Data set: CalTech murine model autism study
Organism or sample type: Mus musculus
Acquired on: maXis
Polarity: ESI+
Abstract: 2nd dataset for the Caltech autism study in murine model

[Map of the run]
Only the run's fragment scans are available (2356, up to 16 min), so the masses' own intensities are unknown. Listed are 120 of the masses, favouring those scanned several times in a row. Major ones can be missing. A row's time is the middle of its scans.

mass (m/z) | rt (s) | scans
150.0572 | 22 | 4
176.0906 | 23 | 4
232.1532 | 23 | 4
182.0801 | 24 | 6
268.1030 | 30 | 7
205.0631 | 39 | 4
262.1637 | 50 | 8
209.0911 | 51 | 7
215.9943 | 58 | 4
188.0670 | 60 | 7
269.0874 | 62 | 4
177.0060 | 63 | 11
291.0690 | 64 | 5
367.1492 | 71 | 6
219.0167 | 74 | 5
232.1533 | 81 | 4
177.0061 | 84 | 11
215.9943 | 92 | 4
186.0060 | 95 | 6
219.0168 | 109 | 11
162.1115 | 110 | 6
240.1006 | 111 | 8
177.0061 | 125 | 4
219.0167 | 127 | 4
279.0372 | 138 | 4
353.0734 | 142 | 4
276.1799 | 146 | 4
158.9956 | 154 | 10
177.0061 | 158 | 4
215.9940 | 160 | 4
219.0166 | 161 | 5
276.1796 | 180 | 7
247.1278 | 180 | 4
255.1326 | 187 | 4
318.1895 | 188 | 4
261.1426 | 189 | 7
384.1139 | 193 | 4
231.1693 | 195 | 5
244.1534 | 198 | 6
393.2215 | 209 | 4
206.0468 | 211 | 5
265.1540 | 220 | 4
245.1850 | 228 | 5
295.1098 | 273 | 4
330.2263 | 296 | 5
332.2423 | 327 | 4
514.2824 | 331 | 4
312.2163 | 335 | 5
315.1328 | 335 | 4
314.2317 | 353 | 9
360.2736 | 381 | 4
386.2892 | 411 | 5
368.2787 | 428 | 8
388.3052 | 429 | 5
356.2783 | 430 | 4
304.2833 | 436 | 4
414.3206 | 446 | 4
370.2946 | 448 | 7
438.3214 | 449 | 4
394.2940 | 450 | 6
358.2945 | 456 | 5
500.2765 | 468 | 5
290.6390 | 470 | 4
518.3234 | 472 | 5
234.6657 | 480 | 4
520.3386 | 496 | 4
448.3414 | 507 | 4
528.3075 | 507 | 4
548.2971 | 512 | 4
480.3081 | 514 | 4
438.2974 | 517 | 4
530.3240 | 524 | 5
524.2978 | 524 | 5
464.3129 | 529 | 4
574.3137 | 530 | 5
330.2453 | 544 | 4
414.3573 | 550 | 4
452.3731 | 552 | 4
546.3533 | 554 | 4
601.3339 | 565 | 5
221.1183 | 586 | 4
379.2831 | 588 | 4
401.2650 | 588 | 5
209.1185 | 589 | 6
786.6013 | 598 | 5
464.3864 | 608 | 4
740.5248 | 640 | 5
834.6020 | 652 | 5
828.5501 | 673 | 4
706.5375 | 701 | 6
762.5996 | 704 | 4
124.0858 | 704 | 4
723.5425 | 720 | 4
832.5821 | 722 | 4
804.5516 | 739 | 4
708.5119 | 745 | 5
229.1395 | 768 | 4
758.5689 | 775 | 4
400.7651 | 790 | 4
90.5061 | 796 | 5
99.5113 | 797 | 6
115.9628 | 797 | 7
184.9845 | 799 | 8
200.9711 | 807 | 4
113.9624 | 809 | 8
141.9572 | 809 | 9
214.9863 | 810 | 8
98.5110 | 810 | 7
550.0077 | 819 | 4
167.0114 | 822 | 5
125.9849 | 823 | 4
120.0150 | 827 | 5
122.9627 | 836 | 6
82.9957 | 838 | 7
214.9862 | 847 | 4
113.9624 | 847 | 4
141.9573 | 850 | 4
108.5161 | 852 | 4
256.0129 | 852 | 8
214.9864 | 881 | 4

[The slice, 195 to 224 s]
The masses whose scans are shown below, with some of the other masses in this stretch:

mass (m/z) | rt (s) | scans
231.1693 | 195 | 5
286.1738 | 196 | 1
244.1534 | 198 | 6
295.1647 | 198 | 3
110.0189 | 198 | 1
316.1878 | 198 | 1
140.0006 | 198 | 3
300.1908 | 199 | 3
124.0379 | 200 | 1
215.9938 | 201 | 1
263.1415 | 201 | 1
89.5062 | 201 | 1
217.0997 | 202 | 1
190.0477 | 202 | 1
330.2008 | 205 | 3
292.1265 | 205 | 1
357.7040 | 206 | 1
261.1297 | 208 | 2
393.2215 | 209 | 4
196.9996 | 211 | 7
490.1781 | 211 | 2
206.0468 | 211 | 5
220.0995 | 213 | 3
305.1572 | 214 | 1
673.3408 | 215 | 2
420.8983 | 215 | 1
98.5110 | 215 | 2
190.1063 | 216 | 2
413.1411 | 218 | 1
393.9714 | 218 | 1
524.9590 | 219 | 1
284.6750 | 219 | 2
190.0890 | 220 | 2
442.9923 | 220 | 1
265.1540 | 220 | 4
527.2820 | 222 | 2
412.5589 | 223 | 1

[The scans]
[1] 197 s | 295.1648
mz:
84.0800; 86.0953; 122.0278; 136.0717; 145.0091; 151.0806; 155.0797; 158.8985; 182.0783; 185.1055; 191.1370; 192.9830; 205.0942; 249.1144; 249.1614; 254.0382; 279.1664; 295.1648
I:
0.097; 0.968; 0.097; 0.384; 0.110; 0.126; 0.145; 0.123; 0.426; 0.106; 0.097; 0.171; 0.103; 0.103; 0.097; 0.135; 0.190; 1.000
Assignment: Ion C15H23N2O4+, likely [M+H]+ of C15H22N2O4; structure open. Class: Carboxylic acids and derivatives.
Peak assignments:
295.1648 = C15H23N2O4+ (precursor)
191.1370 = C8H19N2O3+ loss of C7H4O
185.1055 = C12H13N2+
155.0797 = C7H11N2O2+ loss of C8H12O2
86.0953 = C5H12N+
84.0800 = C5H10N+
Ranked candidates for C15H22N2O4 [M+H]+:
H-Leu-Tyr-OH, CC(C)CC(N)C(=O)NC(Cc1ccc(O)cc1)C(=O)O (14%)
Ile-Tyr, CCC(C)C(N)C(=O)NC(Cc1ccc(O)cc1)C(=O)O (9%)
none of these (77%)

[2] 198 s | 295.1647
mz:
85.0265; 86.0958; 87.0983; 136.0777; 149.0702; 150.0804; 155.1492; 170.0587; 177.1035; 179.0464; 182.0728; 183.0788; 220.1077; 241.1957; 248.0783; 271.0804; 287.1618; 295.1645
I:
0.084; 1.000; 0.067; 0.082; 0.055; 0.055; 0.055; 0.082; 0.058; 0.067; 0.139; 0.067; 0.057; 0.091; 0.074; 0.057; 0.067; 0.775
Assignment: Ion C15H23N2O4+, likely [M+H]+ of C15H22N2O4; structure open. Class: Carboxylic acids and derivatives.
Peak assignments:
295.1645 = C15H23N2O4+ (precursor)
149.0702 = C8H9N2O+ loss of C7H14O3
86.0958 = C5H12N+

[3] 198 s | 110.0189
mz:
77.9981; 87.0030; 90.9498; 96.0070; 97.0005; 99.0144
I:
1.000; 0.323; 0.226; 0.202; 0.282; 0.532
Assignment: Likely inorganic or metal-containing ion. A better scan would help confirm this.

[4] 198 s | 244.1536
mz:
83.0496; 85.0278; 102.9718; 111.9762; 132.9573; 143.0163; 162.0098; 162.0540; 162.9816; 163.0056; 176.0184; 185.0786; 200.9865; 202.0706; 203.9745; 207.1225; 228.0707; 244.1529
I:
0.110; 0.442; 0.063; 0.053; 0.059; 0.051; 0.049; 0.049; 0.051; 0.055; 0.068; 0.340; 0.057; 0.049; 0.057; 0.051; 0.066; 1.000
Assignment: Ion formula C12H22NO4+; adduct and structure open.

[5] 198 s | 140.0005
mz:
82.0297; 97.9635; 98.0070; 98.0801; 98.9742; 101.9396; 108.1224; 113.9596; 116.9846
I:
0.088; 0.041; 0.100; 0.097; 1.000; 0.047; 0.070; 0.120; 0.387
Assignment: Probably not a sample metabolite as such: calcium adduct ion, CaC4H6NO2+.

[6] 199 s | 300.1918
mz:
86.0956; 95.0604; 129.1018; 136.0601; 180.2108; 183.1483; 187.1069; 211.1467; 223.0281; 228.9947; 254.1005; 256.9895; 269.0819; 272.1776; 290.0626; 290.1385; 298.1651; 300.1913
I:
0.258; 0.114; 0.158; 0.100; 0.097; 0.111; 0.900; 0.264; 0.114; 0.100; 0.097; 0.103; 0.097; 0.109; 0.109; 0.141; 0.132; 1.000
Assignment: Ion C14H26N3O4+, likely [M+H]+ of C14H25N3O4; structure open.
Peak assignments:
300.1913 = C14H26N3O4+ (precursor)
187.1069 = C8H15N2O3+ loss of C6H11NO
183.1483 = C10H19N2O+ loss of C4H7NO3
136.0601 = C4H10NO4+ loss of C10H16N2
129.1018 = C6H13N2O+ loss of C8H13NO3
95.0604 = C5H7N2+
86.0956 = C5H12N+
Ranked candidates for C14H25N3O4 [M+H]+:
Ile-Pro-Ala, CCC(C)C(N)C(=O)N1CCCC1C(=O)NC(C)C(=O)O (38%)
Leu-Pro-Ala, CC(C)CC(N)C(=O)N1CCCC1C(=O)NC(C)C(=O)O (17%)
none of these (45%)

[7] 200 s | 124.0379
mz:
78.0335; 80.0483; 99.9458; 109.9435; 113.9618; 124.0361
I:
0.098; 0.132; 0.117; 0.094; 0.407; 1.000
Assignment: Likely inorganic or metal-containing ion. A better scan would help confirm this.

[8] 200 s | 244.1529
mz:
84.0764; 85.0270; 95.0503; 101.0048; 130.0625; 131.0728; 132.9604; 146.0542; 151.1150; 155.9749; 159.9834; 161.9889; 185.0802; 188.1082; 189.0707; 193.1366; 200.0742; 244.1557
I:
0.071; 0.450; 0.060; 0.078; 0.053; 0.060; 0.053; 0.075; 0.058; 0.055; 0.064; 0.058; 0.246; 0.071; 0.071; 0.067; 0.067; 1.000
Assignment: Candidate ion formulas, none certain: C12H22NO4+ 0.08.

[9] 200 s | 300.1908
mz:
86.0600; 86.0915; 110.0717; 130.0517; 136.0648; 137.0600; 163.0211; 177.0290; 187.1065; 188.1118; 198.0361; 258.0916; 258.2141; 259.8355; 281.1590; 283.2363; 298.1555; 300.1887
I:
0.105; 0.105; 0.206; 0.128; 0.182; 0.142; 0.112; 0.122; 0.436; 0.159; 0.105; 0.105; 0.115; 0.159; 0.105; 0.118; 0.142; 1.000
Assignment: Ion formula C14H26N3O4+; adduct and structure open. A better scan would help confirm this.

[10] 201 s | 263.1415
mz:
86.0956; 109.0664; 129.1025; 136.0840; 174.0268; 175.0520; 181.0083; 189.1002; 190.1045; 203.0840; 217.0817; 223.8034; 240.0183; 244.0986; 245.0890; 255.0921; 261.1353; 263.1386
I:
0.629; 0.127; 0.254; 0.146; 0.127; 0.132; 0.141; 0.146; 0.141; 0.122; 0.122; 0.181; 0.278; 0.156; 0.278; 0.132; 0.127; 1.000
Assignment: Fragments with one fitting formula: 86.0956 C5H12N+. Commonly read as 86.0956 (leucine or isoleucine immonium), though other structures fit.

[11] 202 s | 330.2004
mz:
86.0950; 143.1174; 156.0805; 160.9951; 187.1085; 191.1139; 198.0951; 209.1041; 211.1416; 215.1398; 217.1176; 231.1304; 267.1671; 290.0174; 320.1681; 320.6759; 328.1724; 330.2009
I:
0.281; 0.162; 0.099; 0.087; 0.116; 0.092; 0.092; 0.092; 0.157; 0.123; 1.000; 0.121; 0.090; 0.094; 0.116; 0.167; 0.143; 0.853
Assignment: Tentative composition C15H28N3O5+. A better scan would help confirm this.
Peak assignments:
330.2009 = C15H28N3O5+ (precursor)
267.1671 = C14H23N2O3+ loss of CH5NO2
217.1176 = C9H17N2O4+ loss of C6H11NO
215.1398 = C13H17N3+•
211.1416 = C11H19N2O2+ loss of C4H9NO3
156.0805 = C11H10N+
143.1174 = C7H15N2O+ loss of C8H13NO4
86.0950 = C5H12N+
Ranked candidates for C15H27N3O5 [M+H]+:
Ile-Pro-Thr, CCC(C)C(N)C(=O)N1CCCC1C(=O)NC(C(=O)O)C(C)O (24%)
Leu-Pro-Thr, CC(C)CC(N)C(=O)N1CCCC1C(=O)NC(C(=O)O)C(C)O (8%)
none of these (68%)

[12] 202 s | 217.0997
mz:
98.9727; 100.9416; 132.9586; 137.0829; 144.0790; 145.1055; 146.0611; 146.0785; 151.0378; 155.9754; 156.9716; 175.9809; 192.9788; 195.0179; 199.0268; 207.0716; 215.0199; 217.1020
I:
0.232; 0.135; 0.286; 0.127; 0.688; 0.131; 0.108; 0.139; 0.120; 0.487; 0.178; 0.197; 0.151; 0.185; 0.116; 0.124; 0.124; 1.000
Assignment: No annotation.

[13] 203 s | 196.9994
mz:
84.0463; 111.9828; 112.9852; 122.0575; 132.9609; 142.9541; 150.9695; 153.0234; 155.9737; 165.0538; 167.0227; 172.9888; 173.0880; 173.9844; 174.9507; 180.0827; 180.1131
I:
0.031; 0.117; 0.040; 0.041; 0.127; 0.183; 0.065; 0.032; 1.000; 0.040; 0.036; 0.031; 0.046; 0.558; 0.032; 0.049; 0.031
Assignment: Likely inorganic or metal-containing ion.

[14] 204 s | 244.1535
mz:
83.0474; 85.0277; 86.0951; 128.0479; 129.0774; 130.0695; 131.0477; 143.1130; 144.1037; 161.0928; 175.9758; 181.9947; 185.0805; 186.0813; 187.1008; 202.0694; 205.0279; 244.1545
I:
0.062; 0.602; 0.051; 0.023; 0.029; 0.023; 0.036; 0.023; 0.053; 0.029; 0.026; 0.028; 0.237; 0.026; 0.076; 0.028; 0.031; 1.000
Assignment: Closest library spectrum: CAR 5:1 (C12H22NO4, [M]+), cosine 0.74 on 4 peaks; too weak to name it. Candidate ion formulas, none certain: C12H22NO4+ 0.44. Neutral losses: C3H9N to 185.0805. Fragments with one fitting formula: 86.0951 C5H12N+, 85.0277 C4H5O2+.

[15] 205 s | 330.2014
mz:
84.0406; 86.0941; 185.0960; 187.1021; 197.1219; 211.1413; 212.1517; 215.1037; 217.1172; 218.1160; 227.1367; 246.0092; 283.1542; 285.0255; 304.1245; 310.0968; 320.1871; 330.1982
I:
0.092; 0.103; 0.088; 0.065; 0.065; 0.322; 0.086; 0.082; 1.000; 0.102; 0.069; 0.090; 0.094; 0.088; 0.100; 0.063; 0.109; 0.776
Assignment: Tentative composition C15H28N3O5+. A better scan would help confirm this.
Peak assignments:
330.1982 = C15H28N3O5+ (precursor)
227.1367 = C11H19N2O3+ loss of C4H9NO2
218.1160 = C13H16NO2+
217.1172 = C9H17N2O4+ loss of C6H11NO
211.1413 = C11H19N2O2+ loss of C4H9NO3
Ranked candidates for C15H27N3O5 [M+H]+:
Ile-Pro-Thr, CCC(C)C(N)C(=O)N1CCCC1C(=O)NC(C(=O)O)C(C)O (24%)
Leu-Pro-Thr, CC(C)CC(N)C(=O)N1CCCC1C(=O)NC(C(=O)O)C(C)O (8%)
none of these (68%)

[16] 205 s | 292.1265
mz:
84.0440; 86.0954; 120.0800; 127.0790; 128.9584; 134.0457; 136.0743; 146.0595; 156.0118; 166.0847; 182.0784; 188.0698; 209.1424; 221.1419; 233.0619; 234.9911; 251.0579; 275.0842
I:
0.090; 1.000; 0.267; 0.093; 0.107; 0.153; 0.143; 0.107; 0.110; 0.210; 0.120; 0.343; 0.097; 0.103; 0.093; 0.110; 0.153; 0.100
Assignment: Tentative composition C12H19N3NaO4+.
Peak assignments:
188.0698 = C11H10NO2+
182.0784 = C7H13NNaO3+ loss of C5H6N2O
166.0847 = C9H12NO2+ loss of C3H7N2NaO2
146.0595 = C9H8NO+
136.0743 = C8H10NO+ loss of C4H9N2NaO3
134.0457 = C7H6N2O+•
120.0800 = C8H10N+ loss of C4H9N2NaO4
86.0954 = C5H12N+
84.0440 = C4H6NO+

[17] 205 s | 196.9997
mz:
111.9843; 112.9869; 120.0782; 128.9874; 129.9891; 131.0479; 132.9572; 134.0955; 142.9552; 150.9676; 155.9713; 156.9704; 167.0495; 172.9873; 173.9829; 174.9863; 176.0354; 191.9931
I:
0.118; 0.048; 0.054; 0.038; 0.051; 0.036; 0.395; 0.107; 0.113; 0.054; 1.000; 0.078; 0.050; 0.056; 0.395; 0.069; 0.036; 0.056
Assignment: Likely inorganic or metal-containing ion.

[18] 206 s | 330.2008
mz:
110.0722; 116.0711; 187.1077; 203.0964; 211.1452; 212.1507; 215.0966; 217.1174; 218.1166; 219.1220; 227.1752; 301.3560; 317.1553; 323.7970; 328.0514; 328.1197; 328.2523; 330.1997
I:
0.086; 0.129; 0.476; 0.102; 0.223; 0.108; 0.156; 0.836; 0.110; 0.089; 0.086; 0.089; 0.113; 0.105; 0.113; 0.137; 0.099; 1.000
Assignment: Tentative composition C15H28N3O5+. A better scan would help confirm this.

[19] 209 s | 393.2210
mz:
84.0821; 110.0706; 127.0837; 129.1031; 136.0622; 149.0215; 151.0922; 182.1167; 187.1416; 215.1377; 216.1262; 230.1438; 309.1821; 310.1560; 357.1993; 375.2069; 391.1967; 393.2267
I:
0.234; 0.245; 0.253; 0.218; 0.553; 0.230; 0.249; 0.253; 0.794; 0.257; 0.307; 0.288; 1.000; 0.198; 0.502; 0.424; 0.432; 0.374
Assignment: Neutral losses: 2 H2O to 357.1993.

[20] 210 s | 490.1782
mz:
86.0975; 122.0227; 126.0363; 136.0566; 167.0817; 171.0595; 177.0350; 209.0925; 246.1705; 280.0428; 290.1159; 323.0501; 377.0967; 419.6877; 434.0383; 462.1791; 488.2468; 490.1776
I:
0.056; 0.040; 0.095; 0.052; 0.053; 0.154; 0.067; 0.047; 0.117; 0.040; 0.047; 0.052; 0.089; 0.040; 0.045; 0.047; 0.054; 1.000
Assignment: No annotation.

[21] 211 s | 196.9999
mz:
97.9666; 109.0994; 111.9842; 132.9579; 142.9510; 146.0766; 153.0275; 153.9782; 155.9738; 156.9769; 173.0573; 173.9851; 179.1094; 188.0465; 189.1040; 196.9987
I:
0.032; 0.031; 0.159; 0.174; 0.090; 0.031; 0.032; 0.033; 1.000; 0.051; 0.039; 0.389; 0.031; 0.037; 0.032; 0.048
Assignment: Likely inorganic or metal-containing ion.

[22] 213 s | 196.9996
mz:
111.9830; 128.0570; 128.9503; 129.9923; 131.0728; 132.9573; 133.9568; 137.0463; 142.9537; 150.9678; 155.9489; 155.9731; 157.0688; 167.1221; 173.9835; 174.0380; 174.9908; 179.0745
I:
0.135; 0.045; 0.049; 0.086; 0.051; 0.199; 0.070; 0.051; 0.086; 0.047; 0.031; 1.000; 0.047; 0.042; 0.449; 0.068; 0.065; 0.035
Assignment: Likely inorganic or metal-containing ion.

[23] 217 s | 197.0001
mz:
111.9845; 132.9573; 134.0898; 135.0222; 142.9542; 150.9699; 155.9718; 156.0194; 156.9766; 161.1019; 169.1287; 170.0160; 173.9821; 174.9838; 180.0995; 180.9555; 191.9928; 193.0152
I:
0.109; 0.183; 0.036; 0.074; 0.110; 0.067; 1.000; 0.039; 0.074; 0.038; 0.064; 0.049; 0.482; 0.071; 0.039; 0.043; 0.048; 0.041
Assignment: Likely inorganic or metal-containing ion.

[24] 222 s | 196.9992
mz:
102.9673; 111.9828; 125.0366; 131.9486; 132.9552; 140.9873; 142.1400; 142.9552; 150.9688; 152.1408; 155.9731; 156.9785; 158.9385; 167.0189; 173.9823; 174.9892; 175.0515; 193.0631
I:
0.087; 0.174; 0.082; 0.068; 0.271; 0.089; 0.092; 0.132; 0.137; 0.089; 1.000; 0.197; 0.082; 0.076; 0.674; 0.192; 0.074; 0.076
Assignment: Likely inorganic or metal-containing ion.

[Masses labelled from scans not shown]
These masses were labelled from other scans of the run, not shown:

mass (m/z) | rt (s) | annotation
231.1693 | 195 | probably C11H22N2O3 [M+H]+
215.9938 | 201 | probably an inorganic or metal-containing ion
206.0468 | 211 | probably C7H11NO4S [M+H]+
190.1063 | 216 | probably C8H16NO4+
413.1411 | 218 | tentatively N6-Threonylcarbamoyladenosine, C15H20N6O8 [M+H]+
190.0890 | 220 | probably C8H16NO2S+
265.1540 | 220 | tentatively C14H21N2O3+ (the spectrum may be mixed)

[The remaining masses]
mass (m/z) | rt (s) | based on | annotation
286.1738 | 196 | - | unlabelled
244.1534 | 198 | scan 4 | probably C12H22NO4+
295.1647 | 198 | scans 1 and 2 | probably C15H22N2O4 [M+H]+
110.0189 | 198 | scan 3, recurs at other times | probably an inorganic or metal-containing ion (perhaps background, or a peak's tail)
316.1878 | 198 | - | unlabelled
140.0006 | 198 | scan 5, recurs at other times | probably a calcium adduct ion (perhaps background, or a peak's tail)
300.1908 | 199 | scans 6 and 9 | probably C14H25N3O4 [M+H]+
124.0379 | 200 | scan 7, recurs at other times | probably an inorganic or metal-containing ion (perhaps background, or a peak's tail)
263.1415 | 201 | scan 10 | unlabelled
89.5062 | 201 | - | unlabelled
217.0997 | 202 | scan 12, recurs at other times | unlabelled (perhaps background, or a peak's tail)
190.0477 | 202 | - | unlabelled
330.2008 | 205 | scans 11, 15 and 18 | tentatively C15H28N3O5+
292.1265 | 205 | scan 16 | tentatively C12H19N3NaO4+
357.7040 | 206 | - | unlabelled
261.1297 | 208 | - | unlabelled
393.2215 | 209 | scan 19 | unlabelled
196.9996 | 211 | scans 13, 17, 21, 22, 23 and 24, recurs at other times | probably an inorganic or metal-containing ion (perhaps background, or a peak's tail)
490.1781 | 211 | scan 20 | unlabelled
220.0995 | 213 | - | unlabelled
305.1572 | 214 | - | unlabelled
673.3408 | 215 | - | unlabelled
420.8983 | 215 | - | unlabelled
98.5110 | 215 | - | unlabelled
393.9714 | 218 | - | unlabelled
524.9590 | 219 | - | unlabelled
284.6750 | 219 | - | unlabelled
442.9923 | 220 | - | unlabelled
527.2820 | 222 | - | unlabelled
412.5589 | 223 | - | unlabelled